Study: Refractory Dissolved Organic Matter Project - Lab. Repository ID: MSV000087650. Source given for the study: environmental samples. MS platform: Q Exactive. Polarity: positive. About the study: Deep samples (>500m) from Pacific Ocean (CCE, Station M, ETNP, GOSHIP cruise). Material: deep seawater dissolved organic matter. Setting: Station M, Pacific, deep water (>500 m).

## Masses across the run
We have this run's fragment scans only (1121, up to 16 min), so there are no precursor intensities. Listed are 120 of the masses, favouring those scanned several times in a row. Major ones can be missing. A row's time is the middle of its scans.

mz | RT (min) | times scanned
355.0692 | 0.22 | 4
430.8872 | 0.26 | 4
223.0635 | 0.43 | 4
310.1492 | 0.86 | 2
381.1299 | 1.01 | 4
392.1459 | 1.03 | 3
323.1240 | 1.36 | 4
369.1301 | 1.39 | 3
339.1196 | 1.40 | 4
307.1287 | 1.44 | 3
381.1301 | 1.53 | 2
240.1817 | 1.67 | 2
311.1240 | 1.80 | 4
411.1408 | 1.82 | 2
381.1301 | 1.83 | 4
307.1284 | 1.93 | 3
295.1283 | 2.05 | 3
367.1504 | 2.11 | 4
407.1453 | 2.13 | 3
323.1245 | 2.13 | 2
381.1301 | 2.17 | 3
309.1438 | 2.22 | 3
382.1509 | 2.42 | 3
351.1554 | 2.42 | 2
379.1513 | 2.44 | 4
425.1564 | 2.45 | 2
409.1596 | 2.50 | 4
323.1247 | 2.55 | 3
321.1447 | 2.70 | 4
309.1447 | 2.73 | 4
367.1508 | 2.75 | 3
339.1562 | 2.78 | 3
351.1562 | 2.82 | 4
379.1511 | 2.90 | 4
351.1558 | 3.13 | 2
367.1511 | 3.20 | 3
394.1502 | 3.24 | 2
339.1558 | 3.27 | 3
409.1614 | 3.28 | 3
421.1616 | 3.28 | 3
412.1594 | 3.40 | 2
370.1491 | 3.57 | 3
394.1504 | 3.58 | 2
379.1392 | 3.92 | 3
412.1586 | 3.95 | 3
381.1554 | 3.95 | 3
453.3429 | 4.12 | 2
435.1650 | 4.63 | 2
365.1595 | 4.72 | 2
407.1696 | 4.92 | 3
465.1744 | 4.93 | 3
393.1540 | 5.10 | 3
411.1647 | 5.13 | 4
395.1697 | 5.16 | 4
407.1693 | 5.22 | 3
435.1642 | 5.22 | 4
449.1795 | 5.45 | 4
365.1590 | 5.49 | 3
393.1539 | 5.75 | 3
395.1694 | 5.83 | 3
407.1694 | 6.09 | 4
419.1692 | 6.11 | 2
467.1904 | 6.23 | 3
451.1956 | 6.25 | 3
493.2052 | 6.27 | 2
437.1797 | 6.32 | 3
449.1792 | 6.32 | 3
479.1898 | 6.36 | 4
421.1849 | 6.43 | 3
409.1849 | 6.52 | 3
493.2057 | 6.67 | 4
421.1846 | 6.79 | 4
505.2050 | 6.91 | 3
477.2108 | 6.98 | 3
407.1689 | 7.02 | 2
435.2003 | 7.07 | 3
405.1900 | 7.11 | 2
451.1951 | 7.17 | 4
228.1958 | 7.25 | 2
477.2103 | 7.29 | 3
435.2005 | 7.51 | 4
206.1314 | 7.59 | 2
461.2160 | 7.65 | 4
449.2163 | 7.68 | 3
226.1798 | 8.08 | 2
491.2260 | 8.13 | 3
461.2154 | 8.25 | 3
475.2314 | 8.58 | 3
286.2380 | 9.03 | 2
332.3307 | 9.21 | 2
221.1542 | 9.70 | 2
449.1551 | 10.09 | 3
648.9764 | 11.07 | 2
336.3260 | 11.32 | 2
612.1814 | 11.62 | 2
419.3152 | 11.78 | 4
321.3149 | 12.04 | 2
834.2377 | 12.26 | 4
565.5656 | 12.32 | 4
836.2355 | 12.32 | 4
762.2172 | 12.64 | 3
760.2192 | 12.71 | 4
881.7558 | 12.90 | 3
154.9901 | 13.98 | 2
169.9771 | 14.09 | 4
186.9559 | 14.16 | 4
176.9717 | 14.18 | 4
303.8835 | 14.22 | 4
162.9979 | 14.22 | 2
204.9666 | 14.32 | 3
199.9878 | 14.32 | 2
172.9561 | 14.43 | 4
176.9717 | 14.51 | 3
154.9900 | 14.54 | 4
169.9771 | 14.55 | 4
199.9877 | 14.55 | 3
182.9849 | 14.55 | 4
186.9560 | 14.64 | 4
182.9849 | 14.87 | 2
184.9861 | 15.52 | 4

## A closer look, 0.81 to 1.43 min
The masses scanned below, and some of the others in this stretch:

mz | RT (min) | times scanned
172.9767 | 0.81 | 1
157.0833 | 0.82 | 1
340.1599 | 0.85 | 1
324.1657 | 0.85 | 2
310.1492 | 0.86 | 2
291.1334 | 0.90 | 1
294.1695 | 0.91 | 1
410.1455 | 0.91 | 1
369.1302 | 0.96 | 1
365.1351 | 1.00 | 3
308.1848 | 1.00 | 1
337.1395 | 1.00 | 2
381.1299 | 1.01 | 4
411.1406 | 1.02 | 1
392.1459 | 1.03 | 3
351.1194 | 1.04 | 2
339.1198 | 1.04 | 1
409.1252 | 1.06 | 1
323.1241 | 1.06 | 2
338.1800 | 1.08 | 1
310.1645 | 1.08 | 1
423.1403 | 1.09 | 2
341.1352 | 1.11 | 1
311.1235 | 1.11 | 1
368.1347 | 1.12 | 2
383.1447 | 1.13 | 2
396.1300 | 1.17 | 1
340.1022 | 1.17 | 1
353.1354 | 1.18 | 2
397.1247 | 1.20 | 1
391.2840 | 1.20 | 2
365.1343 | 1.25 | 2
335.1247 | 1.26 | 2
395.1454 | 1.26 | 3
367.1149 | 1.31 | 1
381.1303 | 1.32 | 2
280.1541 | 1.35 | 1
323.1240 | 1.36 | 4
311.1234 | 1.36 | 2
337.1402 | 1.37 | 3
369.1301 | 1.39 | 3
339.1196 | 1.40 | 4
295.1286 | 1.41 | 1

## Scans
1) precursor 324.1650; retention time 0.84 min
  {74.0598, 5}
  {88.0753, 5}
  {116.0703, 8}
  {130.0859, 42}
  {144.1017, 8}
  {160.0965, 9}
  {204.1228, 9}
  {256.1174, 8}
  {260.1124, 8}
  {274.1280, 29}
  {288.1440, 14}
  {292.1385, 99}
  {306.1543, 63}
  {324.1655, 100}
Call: The ion is C13H26NO8+. Confidence 1.00. Class: Organooxygen compounds.
Annotated peaks:
  324.1655 C13H26NO8+ (precursor)
  306.1543 C13H24NO7+ (H2O lost)
  292.1385 C12H22NO7+ (CH4O lost)
  288.1440 C13H22NO6+ (2 H2O lost)
  274.1280 C12H20NO6+
  260.1124 C11H18NO6+
  256.1174 C12H18NO5+
  204.1228 C9H18NO4+ (C4H8O4 lost)
  160.0965 C7H14NO3+ (C6H12O5 lost)
  144.1017 C7H14NO2+ (C6H12O6 lost)
  130.0859 C6H12NO2+ (C7H14O6 lost)
  116.0703 C5H10NO2+
  88.0753 C4H10NO+
  74.0598 C3H8NO+

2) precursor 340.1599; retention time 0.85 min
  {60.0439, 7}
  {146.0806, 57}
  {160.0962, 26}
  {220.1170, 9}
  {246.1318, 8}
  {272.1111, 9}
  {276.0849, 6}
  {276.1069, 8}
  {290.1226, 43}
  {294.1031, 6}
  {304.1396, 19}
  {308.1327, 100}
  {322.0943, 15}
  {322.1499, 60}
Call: Ion C13H26NO9+, likely [M+H]+ of C13H25NO9; structure open. Confidence 0.99.
Structure candidates for C13H25NO9 [M+H]+, most likely first:
  Camiglibose, COC1OC(CN2CC(O)C(O)C(O)C2CO)C(O)C(O)C1O, p=34%
  OCC1NC(CC2OC(CO)C(O)C(O)C2O)C(O)C(O)C1O, p=5%
  COC1OC(C)C(NC2OC(CO)C(O)C(O)C2O)C(O)C1O, p=4%
  none of these, p=57%
Annotated peaks:
  308.1327 C12H22NO8+ (CH4O lost)
  290.1226 C12H20NO7+
  276.1069 C11H18NO7+
  272.1111 C12H18NO6+
  246.1318 C11H20NO5+ (C2H6O4 lost)
  220.1170 C9H18NO5+ (C4H8O4 lost)
  160.0962 C7H14NO3+ (C6H12O6 lost)
  146.0806 C6H12NO3+ (C7H14O6 lost)
  60.0439 C2H6NO+

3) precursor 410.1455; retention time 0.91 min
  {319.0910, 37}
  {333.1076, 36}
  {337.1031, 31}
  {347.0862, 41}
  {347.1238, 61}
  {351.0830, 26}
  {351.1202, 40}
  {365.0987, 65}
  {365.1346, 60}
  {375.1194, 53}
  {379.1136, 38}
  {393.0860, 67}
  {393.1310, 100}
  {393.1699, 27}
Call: No formula scored well. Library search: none.

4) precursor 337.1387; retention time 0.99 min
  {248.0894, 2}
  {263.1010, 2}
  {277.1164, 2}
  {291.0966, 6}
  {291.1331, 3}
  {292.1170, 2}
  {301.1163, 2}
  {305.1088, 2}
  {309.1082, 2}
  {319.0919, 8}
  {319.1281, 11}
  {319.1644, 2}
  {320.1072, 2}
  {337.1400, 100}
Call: Ion formula probably C16H21N2O6+. Confidence 0.85.
Annotated peaks:
  337.1400 C16H21N2O6+ (precursor)
  319.1281 C16H19N2O5+ (H2O lost)
  301.1163 C16H17N2O4+ (2 H2O lost)
  292.1170 C15H18NO5+ (CH3NO lost)
  291.1331 C15H19N2O4+ (CH2O2 lost)
  291.0966 C14H15N2O5+ (C2H6O lost)
  277.1164 C14H17N2O4+ (C2H4O2 lost)
  263.1010 C13H15N2O4+ (C3H6O2 lost)

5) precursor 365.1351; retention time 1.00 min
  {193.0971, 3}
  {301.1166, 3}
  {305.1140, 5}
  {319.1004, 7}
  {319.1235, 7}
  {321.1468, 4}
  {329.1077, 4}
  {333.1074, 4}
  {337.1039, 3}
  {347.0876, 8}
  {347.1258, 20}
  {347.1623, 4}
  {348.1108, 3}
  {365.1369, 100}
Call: Neutral losses: C2H4 to 337.1039, CH4O to 333.1074, C2H4O2 to 305.1140. No formula scored well. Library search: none.

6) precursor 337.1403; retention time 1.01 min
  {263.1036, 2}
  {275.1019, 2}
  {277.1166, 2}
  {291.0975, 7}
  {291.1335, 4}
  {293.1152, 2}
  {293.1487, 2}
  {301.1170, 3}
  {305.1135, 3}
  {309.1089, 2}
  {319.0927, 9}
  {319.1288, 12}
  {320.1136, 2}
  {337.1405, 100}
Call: Neutral losses: H2O to 319.1288, CH4O to 305.1135, CH2O2 to 291.1335, C2H6O to 291.0975. No formula scored well. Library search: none.

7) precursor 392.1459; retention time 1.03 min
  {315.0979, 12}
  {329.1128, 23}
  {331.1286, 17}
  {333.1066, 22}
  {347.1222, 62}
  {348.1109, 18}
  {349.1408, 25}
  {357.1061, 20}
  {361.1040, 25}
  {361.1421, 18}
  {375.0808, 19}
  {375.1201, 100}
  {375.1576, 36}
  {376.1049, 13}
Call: Neutral losses: CH5N to 361.1040. No formula scored well. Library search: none.

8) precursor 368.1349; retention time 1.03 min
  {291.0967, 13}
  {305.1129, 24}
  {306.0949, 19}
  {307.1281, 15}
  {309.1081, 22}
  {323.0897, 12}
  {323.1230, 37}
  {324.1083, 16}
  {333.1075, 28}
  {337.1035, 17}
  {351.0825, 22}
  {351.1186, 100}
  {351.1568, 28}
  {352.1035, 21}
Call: Reads as metal adduct ion. Confidence 0.70.

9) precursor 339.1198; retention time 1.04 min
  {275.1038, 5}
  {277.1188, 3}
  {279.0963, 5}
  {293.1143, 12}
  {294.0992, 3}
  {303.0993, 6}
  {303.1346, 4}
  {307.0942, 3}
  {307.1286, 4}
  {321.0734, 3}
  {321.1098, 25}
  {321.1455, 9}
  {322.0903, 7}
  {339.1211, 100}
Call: Neutral losses: CH2O2 to 293.1143, CH2O2 + H2O to 275.1038. No formula scored well. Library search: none.

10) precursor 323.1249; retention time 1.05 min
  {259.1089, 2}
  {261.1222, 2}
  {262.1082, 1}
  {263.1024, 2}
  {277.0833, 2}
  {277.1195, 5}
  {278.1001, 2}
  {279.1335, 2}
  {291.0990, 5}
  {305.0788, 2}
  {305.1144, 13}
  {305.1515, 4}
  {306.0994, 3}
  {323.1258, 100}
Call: Neutral losses: H2O to 305.1144, CH4O to 291.0990, CH2O2 to 277.1195, C2H6O to 277.0833. Tentative formulas, best first: C18H20NaO4+, score 0.25. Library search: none.

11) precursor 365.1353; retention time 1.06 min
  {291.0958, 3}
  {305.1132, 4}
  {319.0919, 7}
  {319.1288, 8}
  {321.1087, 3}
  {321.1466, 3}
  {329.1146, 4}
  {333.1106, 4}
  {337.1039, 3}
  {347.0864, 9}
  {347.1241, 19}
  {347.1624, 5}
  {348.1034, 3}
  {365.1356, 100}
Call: Neutral losses: H2O to 347.1241, 2 H2O to 329.1146, CH2O2 to 319.1288, C2H6O to 319.0919. No formula scored well. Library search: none.

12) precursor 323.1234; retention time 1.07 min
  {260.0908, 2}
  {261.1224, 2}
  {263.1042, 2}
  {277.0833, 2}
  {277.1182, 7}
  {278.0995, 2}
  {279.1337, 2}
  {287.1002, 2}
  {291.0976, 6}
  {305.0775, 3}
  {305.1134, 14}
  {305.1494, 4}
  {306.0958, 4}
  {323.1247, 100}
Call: Neutral losses: NH3 to 306.0958, CH4O to 291.0976, CO2 to 279.1337, CH2O2 to 277.1182. Tentative formulas, best first: C13H21ClN4NaO2+, score 0.31. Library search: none.

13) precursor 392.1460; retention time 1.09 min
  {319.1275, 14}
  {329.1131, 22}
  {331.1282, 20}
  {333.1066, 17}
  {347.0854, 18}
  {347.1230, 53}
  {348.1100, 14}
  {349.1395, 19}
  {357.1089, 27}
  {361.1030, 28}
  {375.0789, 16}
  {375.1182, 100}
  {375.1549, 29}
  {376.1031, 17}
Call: Neutral losses: NH3 to 375.1182, CH5N to 361.1030, H2O + NH3 to 357.1089, CH3NO to 347.1230. Tentative formulas, best first: C19H26N3O2S2+, score 0.19. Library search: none.

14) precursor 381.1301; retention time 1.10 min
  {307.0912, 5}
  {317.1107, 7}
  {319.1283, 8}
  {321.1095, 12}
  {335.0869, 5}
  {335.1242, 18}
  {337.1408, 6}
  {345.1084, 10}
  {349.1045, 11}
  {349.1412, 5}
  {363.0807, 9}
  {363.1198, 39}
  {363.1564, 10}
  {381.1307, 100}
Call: Reads as metal adduct ion. Confidence 0.64.

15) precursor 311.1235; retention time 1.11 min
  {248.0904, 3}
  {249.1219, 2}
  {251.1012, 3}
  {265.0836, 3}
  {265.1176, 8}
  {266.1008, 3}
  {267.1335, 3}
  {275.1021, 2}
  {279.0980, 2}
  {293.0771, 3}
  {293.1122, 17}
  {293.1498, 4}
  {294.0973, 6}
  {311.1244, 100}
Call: Neutral losses: NH3 to 294.0973, H2O to 293.1122, CH3NO to 266.1008, CH2O2 to 265.1176. No formula scored well. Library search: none.

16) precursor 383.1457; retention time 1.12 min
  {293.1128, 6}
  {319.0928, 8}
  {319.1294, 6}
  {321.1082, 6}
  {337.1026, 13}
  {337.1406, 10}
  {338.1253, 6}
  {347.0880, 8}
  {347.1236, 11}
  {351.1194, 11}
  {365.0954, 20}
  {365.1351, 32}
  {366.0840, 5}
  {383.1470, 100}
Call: Ion C20H24NaO6+, likely [M+Na]+ of C20H24O6; structure open. A better scan would help confirm this. Confidence 0.71.
Annotated peaks:
  383.1470 C20H24NaO6+ (precursor)
  365.1351 C20H22NaO5+ (H2O lost)
  351.1194 C19H20NaO5+ (CH4O lost)
  337.1406 C19H22NaO4+ (CH2O2 lost)
  337.1026 C18H18NaO5+ (C2H6O lost)
  321.1082 C18H18NaO4+ (C2H6O2 lost)
  319.1294 C19H20NaO3+ (CH2O2 + H2O lost)
  293.1128 C17H18NaO3+ (C3H6O3 lost)

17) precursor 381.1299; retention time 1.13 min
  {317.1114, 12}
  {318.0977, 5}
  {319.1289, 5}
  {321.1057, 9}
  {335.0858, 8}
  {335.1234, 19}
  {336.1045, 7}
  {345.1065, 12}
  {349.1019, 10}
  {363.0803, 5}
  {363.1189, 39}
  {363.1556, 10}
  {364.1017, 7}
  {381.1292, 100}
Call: Reads as metal adduct ion. Confidence 0.64.

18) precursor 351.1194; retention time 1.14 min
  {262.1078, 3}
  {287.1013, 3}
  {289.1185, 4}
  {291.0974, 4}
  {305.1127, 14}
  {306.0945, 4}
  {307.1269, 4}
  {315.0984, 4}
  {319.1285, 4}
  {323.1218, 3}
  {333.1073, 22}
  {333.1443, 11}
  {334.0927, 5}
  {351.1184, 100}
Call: Neutral losses: NH3 to 334.0927, H2O to 333.1073, CH2O2 to 305.1127, C2H4O2 to 291.0974. No formula scored well. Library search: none.

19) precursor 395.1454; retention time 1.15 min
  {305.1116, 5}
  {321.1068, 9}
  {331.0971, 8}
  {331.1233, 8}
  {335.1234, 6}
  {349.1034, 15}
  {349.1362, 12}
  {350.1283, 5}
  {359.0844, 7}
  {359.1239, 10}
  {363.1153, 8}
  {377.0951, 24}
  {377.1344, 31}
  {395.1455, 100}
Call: Reads as metal adduct ion. Confidence 0.67.

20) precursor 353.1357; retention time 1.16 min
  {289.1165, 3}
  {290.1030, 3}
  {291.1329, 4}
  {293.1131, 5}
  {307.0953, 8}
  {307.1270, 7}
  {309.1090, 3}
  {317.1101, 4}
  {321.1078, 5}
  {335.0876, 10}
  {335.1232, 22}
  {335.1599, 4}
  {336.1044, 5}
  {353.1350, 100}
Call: Neutral losses: CH4O to 321.1078, C2H4O2 to 293.1131. No formula scored well. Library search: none.

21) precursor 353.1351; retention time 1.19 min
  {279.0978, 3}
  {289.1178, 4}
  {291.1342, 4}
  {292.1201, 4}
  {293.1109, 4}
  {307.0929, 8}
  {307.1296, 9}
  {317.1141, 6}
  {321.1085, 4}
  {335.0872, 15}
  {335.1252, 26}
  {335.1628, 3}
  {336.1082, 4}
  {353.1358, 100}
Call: Neutral losses: NH3 to 336.1082, 2 H2O to 317.1141, CH2O2 to 307.1296, C2H6O to 307.0929. No formula scored well. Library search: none.

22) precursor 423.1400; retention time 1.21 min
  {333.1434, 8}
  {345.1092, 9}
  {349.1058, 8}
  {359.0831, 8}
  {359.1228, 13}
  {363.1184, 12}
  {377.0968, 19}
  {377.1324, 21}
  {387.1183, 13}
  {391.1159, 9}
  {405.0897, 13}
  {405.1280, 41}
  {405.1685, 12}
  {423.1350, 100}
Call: Neutral losses: H2O to 405.1280, 2 H2O to 387.1183, C2H6O to 377.0968, CH2O2 + H2O to 359.1228. No formula scored well. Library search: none.

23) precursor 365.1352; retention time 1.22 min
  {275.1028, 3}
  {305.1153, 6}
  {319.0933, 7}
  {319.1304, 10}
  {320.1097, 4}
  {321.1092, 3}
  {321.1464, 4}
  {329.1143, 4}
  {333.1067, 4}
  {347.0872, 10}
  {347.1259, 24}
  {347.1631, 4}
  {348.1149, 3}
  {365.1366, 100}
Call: Neutral losses: 2 H2O to 329.1143, C2H6O to 319.0933. No formula scored well. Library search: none.

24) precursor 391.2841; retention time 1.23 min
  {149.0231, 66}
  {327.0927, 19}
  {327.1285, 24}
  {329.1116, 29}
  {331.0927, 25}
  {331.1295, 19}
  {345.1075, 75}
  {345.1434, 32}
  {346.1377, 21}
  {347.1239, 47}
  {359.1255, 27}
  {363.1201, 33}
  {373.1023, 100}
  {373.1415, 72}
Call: Ion formula probably C24H39O4+.

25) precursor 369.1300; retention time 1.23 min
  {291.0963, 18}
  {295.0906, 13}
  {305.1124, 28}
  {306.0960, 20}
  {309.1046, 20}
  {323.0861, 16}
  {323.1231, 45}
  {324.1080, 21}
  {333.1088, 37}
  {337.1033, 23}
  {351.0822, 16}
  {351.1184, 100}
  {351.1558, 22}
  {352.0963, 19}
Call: Neutral losses: H2O to 351.1184, 2 H2O to 333.1088, CH2O2 to 323.1231, CH2O2 + H2O to 305.1124. No formula scored well. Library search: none.

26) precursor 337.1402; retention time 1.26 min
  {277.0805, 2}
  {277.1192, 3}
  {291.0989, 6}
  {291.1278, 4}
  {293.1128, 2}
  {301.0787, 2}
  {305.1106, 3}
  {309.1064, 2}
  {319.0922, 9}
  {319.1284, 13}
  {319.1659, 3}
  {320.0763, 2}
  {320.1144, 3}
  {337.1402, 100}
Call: Neutral losses: H2O to 319.1284, C2H6O to 291.0989, C2H4O2 to 277.1192. No formula scored well. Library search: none.

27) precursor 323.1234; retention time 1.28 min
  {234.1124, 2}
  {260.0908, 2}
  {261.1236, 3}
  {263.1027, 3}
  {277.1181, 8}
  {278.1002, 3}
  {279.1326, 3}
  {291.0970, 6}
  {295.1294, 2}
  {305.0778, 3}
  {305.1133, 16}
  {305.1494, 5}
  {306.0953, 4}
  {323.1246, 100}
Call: Neutral losses: NH3 to 306.0953, H2O to 305.1133, CH4O to 291.0970, CH2O2 to 277.1181. No formula scored well. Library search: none.

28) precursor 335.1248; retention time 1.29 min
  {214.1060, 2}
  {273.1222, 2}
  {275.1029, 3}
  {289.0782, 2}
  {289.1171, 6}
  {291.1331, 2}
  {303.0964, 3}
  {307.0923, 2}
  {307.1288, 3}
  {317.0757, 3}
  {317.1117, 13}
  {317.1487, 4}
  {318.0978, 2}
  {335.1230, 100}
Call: Neutral losses: NH3 to 318.0978, CO to 307.1288, C2H4 to 307.0923, C2H4O2 to 275.1029. No formula scored well. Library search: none.

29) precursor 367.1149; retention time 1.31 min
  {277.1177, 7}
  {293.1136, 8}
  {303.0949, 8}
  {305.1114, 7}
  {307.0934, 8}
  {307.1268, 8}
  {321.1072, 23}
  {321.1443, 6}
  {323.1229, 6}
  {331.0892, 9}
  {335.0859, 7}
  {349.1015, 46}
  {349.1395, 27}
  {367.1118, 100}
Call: The ion is C16H19N2O8+. Confidence 0.94.
Annotated peaks:
  367.1118 C16H19N2O8+ (precursor)
  349.1015 C16H17N2O7+ (H2O lost)
  335.0859 C15H15N2O7+ (CH4O lost)
  323.1229 C15H19N2O6+ (CO2 lost)
  321.1072 C15H17N2O6+ (CH2O2 lost)
  305.1114 C15H17N2O5+ (CH2O3 lost)
  303.0949 C12H17NO8+•
  277.1177 C14H17N2O4+ (C2H2O4 lost)

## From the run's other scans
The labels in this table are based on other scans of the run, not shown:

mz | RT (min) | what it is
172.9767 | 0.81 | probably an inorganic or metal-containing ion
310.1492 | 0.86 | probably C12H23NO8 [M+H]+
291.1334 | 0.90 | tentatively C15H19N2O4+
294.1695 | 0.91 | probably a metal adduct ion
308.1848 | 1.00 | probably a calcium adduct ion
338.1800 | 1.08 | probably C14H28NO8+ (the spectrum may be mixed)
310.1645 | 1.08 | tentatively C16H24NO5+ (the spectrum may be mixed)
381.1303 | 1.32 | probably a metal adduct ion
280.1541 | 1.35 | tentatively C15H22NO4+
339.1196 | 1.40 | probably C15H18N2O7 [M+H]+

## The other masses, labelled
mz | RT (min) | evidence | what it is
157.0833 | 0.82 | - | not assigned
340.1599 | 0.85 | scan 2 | probably C13H25NO9 [M+H]+
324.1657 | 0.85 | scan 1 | C13H26NO8+
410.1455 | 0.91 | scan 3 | not assigned
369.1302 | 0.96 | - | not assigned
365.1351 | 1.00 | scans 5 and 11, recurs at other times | not assigned (perhaps background, or a peak's tail)
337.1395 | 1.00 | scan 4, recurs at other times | tentatively C16H21N2O6+ (perhaps background, or a peak's tail)
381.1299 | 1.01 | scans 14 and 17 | probably a metal adduct ion
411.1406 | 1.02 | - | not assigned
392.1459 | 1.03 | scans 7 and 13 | not assigned
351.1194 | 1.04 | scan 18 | not assigned
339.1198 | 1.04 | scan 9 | not assigned
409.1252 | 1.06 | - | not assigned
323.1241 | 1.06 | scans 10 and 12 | not assigned
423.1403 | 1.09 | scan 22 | not assigned
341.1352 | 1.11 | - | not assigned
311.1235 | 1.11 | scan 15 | not assigned
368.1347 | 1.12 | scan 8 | probably a metal adduct ion
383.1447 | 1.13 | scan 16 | probably C20H24O6 [M+Na]+
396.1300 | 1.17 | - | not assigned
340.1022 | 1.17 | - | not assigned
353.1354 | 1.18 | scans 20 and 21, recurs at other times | not assigned (perhaps background, or a peak's tail)
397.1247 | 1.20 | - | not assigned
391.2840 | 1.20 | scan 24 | tentatively C24H39O4+
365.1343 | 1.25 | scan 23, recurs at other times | not assigned (perhaps background, or a peak's tail)
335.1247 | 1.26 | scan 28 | not assigned
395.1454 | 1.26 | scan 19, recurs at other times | probably a metal adduct ion (perhaps background, or a peak's tail)
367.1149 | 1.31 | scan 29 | C16H19N2O8+
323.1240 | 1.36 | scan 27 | not assigned
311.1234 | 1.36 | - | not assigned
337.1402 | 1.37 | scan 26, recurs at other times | not assigned (perhaps background, or a peak's tail)
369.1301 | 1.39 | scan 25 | not assigned
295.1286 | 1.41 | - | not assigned